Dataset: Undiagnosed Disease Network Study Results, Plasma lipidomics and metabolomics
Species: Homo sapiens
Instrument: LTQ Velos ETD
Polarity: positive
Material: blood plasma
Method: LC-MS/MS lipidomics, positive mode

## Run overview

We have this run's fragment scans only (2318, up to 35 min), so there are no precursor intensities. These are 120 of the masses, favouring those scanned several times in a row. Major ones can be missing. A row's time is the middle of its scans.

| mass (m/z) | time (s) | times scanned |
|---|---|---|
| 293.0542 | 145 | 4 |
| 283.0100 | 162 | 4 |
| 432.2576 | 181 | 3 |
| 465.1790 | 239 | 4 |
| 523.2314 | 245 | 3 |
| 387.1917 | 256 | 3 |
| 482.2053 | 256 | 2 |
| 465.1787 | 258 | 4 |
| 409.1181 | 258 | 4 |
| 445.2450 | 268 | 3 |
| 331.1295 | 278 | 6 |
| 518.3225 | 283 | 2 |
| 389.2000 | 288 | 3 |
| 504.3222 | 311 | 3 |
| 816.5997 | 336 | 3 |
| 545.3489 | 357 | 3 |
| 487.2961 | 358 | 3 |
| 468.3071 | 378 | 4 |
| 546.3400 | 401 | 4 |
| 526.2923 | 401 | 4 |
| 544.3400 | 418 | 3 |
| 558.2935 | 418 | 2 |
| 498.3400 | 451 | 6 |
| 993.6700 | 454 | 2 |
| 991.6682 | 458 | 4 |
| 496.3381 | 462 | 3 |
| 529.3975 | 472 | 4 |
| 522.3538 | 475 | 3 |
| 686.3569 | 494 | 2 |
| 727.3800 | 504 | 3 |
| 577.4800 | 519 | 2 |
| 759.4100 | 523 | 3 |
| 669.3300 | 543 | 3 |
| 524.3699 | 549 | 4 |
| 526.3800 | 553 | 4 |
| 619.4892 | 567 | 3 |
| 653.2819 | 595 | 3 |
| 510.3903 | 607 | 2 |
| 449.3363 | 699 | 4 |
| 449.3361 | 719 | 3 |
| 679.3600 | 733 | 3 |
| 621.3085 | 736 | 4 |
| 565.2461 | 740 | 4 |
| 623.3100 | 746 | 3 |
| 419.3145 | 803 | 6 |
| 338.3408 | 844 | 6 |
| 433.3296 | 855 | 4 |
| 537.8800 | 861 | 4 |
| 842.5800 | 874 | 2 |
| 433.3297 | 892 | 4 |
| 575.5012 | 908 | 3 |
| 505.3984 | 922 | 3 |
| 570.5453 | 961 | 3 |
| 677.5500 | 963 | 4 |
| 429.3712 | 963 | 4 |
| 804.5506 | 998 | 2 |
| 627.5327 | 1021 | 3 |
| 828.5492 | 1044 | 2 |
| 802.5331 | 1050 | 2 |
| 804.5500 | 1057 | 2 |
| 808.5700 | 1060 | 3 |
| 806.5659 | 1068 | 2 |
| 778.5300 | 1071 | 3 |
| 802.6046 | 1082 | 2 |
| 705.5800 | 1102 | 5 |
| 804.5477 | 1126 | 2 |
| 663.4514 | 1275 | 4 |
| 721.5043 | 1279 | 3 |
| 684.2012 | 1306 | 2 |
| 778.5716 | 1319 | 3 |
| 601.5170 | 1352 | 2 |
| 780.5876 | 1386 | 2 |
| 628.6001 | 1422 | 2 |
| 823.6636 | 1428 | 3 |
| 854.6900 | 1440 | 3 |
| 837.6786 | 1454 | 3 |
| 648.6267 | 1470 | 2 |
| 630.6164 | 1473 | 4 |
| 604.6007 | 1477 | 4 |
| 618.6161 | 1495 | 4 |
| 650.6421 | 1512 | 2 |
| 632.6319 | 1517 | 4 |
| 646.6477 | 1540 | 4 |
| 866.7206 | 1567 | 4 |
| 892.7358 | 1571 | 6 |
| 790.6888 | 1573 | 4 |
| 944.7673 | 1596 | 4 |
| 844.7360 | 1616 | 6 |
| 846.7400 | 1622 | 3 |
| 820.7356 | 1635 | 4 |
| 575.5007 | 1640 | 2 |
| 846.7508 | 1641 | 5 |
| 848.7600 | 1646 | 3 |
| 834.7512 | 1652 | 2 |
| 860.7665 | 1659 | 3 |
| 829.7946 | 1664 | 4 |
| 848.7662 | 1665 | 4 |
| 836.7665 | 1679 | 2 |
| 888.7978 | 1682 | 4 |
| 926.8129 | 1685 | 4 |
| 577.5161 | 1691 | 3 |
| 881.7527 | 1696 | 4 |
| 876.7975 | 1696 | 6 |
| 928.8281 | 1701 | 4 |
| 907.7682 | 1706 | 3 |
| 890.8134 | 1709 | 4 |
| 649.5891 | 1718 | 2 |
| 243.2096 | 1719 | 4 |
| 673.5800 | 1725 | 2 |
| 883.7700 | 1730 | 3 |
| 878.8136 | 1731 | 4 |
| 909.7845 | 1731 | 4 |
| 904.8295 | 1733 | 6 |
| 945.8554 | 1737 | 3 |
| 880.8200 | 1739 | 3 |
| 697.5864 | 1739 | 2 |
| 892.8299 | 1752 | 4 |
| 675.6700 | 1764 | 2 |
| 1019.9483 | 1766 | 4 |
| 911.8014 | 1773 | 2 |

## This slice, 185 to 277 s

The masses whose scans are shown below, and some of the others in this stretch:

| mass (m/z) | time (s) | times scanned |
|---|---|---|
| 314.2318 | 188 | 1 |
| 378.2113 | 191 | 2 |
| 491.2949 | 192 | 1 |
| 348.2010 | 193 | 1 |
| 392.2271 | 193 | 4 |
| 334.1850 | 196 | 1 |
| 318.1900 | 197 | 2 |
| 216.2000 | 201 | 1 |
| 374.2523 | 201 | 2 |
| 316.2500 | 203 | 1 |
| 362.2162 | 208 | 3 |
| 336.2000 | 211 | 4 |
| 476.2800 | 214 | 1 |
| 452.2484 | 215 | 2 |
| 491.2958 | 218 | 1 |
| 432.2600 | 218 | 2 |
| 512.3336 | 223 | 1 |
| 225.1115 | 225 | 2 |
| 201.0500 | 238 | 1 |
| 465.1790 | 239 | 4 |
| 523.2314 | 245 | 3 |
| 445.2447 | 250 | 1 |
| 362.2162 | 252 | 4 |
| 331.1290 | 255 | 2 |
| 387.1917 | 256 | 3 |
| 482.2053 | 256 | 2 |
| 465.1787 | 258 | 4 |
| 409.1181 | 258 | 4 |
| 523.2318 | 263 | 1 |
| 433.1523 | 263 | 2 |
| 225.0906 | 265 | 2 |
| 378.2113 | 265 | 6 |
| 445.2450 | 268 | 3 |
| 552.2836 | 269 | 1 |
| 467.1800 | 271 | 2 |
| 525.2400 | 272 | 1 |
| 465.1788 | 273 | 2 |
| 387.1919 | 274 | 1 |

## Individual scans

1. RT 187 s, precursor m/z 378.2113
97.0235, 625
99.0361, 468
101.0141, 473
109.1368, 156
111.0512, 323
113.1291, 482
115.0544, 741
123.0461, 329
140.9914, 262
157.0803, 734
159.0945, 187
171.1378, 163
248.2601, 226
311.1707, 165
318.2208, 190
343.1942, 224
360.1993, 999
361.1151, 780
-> Low-mass fragments fit 171.1378 C10H19O2+, 115.0544 C9H7+.

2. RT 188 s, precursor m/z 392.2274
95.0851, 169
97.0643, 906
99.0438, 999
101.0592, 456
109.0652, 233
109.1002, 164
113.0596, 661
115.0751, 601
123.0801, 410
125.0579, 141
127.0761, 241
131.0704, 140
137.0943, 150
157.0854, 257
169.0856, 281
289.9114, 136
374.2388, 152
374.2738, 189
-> Best ion formula, uncertain: C18H34NO8+.
Fragment ions:
- 95.0851 C7H11+
- 97.0643 C6H9O+
- 99.0438 C5H7O2+
- 101.0592 C5H9O2+
- 109.0652 C7H9O+
- 109.1002 C8H13+
- 113.0596 C6H9O2+
- 115.0751 C6H11O2+
- 123.0801 C8H11O+
- 131.0704 C6H11O3+
- 157.0854 C8H13O3+
- 169.0856 C9H13O3+

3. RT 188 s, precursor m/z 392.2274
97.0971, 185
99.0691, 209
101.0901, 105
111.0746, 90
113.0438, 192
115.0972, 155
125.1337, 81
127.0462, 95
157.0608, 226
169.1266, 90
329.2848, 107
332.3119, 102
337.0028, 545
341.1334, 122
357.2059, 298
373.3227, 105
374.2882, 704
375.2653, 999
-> Low-mass fragments fit 157.0608 C6H9N2O3+, 115.0972 C4H11N4+.

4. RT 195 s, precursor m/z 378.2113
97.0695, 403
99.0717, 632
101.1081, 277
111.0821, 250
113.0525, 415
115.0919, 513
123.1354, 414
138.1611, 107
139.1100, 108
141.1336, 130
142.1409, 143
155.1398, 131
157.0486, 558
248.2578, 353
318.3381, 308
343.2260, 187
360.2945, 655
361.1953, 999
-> Best ion formula, uncertain: C17H32NO8+. This scan alone may not settle the call. Much of the strong signal is not assigned to this ion.

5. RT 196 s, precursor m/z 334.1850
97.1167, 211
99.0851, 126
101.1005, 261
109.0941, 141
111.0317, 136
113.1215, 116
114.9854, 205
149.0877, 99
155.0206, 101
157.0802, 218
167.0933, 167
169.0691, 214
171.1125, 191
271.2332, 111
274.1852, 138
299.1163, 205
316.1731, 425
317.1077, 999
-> The ion is C15H28NO7+. This scan alone may not settle the call.

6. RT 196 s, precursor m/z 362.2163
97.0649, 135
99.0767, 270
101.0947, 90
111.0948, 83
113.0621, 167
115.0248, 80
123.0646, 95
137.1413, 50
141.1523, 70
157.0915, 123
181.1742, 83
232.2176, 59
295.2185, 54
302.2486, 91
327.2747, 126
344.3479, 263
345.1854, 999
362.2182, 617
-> The ion is C17H32NO7+. This scan alone may not settle the call.

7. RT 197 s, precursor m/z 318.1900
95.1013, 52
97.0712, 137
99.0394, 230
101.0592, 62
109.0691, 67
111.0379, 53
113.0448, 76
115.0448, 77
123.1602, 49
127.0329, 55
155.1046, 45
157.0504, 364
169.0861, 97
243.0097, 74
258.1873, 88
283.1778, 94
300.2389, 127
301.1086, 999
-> The ion is C15H28NO6+. This scan alone may not settle the call. Much of the strong signal is not assigned to this ion.

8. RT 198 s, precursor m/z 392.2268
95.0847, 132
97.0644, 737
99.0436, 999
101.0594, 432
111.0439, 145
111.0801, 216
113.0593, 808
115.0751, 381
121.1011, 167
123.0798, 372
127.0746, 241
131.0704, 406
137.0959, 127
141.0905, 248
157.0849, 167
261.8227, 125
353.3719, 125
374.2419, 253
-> Best ion formula, uncertain: C18H34NO8+.
Fragment ions:
- 95.0847 C7H11+
- 97.0644 C6H9O+
- 99.0436 C5H7O2+
- 101.0594 C5H9O2+
- 111.0439 C6H7O2+
- 111.0801 C7H11O+
- 113.0593 C6H9O2+
- 115.0751 C6H11O2+
- 121.1011 C9H13+
- 123.0798 C8H11O+
- 127.0746 C7H11O2+
- 131.0704 C6H11O3+
- 137.0959 C9H13O+
- 141.0905 C8H13O2+
- 157.0849 C8H13O3+

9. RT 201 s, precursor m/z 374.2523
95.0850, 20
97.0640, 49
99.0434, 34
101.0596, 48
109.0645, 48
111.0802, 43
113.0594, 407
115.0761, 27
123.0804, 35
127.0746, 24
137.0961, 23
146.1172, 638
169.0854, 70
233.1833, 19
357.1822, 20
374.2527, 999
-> Ranked ion formulas (unconfirmed): C19H36NO6+, score 0.89. If C19H36NO6+: fragment formulas: 169.0854 C9H13O3+, 146.1172 C7H16NO2+, 123.0804 C8H11O+, 113.0594 C6H9O2+, 111.0802 C7H11O+, 109.0645 C7H9O+, 101.0596 C5H9O2+, 99.0434 C5H7O2+, 97.0640 C6H9O+.

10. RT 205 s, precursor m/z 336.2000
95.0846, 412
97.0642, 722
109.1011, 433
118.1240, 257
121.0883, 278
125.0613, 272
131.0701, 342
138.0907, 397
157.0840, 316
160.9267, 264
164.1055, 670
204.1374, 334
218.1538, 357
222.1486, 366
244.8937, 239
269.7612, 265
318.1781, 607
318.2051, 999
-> Best ion formula, uncertain: C15H30NO7+. Another ion of the same compound would help confirm this.

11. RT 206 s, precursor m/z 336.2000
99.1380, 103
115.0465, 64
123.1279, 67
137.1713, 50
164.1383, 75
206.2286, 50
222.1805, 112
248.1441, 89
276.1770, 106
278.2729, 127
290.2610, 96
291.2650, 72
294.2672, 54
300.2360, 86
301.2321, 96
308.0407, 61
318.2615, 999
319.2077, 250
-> Best ion formula, uncertain: C15H30NO7+. This scan alone may not settle the call.

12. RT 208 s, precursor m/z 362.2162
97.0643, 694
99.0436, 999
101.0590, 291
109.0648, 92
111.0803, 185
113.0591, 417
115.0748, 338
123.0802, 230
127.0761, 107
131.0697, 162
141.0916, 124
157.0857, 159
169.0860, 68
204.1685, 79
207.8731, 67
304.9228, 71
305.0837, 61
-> C17H32NO7+; most likely C17H28O7 as [M+NH4]+. No structure assigned.
Fragment ions:
- 97.0643 C6H9O+
- 99.0436 C5H7O2+
- 101.0590 C5H9O2+
- 109.0648 C7H9O+
- 111.0803 C7H11O+
- 113.0591 C6H9O2+
- 115.0748 C6H11O2+
- 123.0802 C8H11O+
- 131.0697 C6H11O3+
- 141.0916 C8H13O2+
- 157.0857 C8H13O3+
- 169.0860 C9H13O3+

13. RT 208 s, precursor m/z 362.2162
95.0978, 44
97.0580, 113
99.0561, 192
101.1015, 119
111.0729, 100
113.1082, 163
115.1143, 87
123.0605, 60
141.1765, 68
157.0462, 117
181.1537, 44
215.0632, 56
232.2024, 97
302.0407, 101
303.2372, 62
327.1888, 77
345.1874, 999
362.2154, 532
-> The ion is C17H32NO7+. This scan alone may not settle the call.

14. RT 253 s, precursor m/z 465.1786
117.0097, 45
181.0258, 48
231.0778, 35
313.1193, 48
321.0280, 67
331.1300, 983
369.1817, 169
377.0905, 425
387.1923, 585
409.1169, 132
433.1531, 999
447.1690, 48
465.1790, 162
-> Ranked ion formulas (unconfirmed): C20H35O8P2+, score 0.61. Top candidate: [M+H]+ of C20H34O8P2. If C20H35O8P2+: fragment formulas: 447.1690 C20H33O7P2+, 433.1531 C19H31O7P2+, 409.1169 C16H27O8P2+, 377.0905 C15H23O7P2+, 369.1817 C19H30O5P+, 321.0280 C11H15O7P2+, 313.1193 C15H22O5P+, 181.0258 C5H10O5P+. Losses from the precursor: CH4O to 433.1531, C4H8 to 409.1169.

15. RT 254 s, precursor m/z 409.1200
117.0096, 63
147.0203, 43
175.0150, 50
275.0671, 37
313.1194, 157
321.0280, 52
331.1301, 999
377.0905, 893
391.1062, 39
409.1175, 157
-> Likely metal adduct ion.

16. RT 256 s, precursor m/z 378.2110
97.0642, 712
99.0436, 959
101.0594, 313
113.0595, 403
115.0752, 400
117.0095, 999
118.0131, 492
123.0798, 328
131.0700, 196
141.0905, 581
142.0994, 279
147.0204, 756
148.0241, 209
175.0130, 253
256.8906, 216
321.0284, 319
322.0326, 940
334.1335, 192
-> Low-mass fragments fit 131.0700 C6H11O3+, 115.0752 C6H11O2+, 113.0595 C6H9O2+, 101.0594 C5H9O2+, 99.0436 C5H7O2+.

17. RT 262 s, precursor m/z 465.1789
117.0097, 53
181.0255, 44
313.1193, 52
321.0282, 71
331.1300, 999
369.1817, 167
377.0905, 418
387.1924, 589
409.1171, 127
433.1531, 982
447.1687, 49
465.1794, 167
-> Ranked ion formulas (unconfirmed): C20H35O8P2+, score 0.60. Top candidate: [M+H]+ of C20H34O8P2. If C20H35O8P2+: fragments: 447.1687 C20H33O7P2+, 433.1531 C19H31O7P2+, 409.1171 C16H27O8P2+, 377.0905 C15H23O7P2+, 369.1817 C19H30O5P+, 321.0282 C11H15O7P2+, 313.1193 C15H22O5P+, 181.0255 C5H10O5P+. Losses from the precursor: CH4O to 433.1531, C4H8 to 409.1171.

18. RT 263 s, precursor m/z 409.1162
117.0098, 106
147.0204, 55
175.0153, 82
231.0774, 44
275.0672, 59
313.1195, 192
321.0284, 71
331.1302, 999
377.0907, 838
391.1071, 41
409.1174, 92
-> Likely metal adduct ion.

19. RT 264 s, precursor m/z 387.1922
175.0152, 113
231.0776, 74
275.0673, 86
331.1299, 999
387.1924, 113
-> Ranked ion formulas (unconfirmed): C19H32O6P+, score 0.33. Losses from the precursor: C4H8 to 331.1299.

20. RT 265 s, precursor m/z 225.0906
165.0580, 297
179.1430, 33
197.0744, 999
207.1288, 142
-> The ion is C15H13O2+. This scan alone may not settle the call. Much of the strong signal is not assigned to this ion.

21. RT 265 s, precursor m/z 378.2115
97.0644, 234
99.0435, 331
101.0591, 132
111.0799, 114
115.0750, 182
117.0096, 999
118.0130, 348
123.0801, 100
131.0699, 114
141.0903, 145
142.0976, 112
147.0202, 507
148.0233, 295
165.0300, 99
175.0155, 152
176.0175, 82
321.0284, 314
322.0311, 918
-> Low-mass fragments fit 131.0699 C6H11O3+, 123.0801 C8H11O+, 115.0750 C6H11O2+, 97.0644 C6H9O+.

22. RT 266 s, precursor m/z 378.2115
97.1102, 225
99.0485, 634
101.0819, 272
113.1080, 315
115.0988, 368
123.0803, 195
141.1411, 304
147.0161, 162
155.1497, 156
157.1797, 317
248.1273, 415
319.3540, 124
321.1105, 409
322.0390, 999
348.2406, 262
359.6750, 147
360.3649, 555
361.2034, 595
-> Low-mass fragments fit 123.0803 C8H11O+, 101.0819 C3H9N4+.

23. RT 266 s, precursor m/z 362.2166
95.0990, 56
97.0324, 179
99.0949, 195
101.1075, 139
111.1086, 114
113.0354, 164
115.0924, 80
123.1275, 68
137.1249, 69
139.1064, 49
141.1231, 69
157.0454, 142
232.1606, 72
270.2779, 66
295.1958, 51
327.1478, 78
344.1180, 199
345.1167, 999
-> Best ion formula, uncertain: C17H32NO7+. This scan alone may not settle the call. Much of the strong signal is not assigned to this ion.

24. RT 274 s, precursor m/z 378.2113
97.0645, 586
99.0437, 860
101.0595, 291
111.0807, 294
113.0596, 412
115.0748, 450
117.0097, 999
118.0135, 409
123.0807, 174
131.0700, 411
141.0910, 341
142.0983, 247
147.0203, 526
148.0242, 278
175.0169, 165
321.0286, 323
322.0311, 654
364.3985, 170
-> Low-mass fragments fit 141.0910 C8H13O2+, 131.0700 C6H11O3+, 123.0807 C8H11O+, 113.0596 C6H9O2+, 111.0807 C7H11O+, 101.0595 C5H9O2+, 99.0437 C5H7O2+, 97.0645 C6H9O+.

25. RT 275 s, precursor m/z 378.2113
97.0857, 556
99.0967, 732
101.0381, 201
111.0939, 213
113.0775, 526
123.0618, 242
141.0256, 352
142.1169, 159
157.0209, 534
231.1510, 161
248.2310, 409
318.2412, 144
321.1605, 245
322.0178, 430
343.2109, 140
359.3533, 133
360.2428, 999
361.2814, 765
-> Low-mass fragments fit 101.0381 C8H5+.

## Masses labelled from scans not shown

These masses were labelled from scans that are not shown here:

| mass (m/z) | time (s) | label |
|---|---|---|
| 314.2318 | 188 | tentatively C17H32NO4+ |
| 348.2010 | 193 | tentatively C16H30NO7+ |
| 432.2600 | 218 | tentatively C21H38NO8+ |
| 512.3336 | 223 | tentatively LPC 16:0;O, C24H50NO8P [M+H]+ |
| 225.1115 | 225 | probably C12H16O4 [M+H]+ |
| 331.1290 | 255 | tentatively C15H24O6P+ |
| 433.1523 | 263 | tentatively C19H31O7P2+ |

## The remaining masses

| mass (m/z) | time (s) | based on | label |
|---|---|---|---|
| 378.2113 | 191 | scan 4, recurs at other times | tentatively C17H32NO8+ (the spectrum may be mixed) (perhaps background, or a peak's tail) |
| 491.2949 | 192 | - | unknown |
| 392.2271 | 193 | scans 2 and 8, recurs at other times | tentatively C18H34NO8+ (perhaps background, or a peak's tail) |
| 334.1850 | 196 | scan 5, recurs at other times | probably C15H28NO7+ (perhaps background, or a peak's tail) |
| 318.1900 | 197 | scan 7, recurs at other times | probably C15H28NO6+ (the spectrum may be mixed) (perhaps background, or a peak's tail) |
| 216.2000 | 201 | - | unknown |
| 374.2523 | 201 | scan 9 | unknown |
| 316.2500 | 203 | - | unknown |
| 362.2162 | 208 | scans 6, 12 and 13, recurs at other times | probably C17H28O7 [M+NH4]+ (perhaps background, or a peak's tail) |
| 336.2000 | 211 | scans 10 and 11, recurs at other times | tentatively C15H30NO7+ (perhaps background, or a peak's tail) |
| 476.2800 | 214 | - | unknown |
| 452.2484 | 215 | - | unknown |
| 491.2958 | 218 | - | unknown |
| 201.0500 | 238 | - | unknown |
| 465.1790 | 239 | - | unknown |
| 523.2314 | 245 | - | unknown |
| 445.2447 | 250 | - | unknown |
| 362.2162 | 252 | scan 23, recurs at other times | tentatively C17H32NO7+ (the spectrum may be mixed) (perhaps background, or a peak's tail) |
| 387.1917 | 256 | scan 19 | unknown |
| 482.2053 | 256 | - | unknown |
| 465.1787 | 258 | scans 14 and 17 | unknown |
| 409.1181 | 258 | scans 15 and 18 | probably a metal adduct ion |
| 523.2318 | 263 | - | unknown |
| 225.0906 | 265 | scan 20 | probably C15H13O2+ (the spectrum may be mixed) |
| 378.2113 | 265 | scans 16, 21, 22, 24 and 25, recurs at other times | unknown (perhaps background, or a peak's tail) |
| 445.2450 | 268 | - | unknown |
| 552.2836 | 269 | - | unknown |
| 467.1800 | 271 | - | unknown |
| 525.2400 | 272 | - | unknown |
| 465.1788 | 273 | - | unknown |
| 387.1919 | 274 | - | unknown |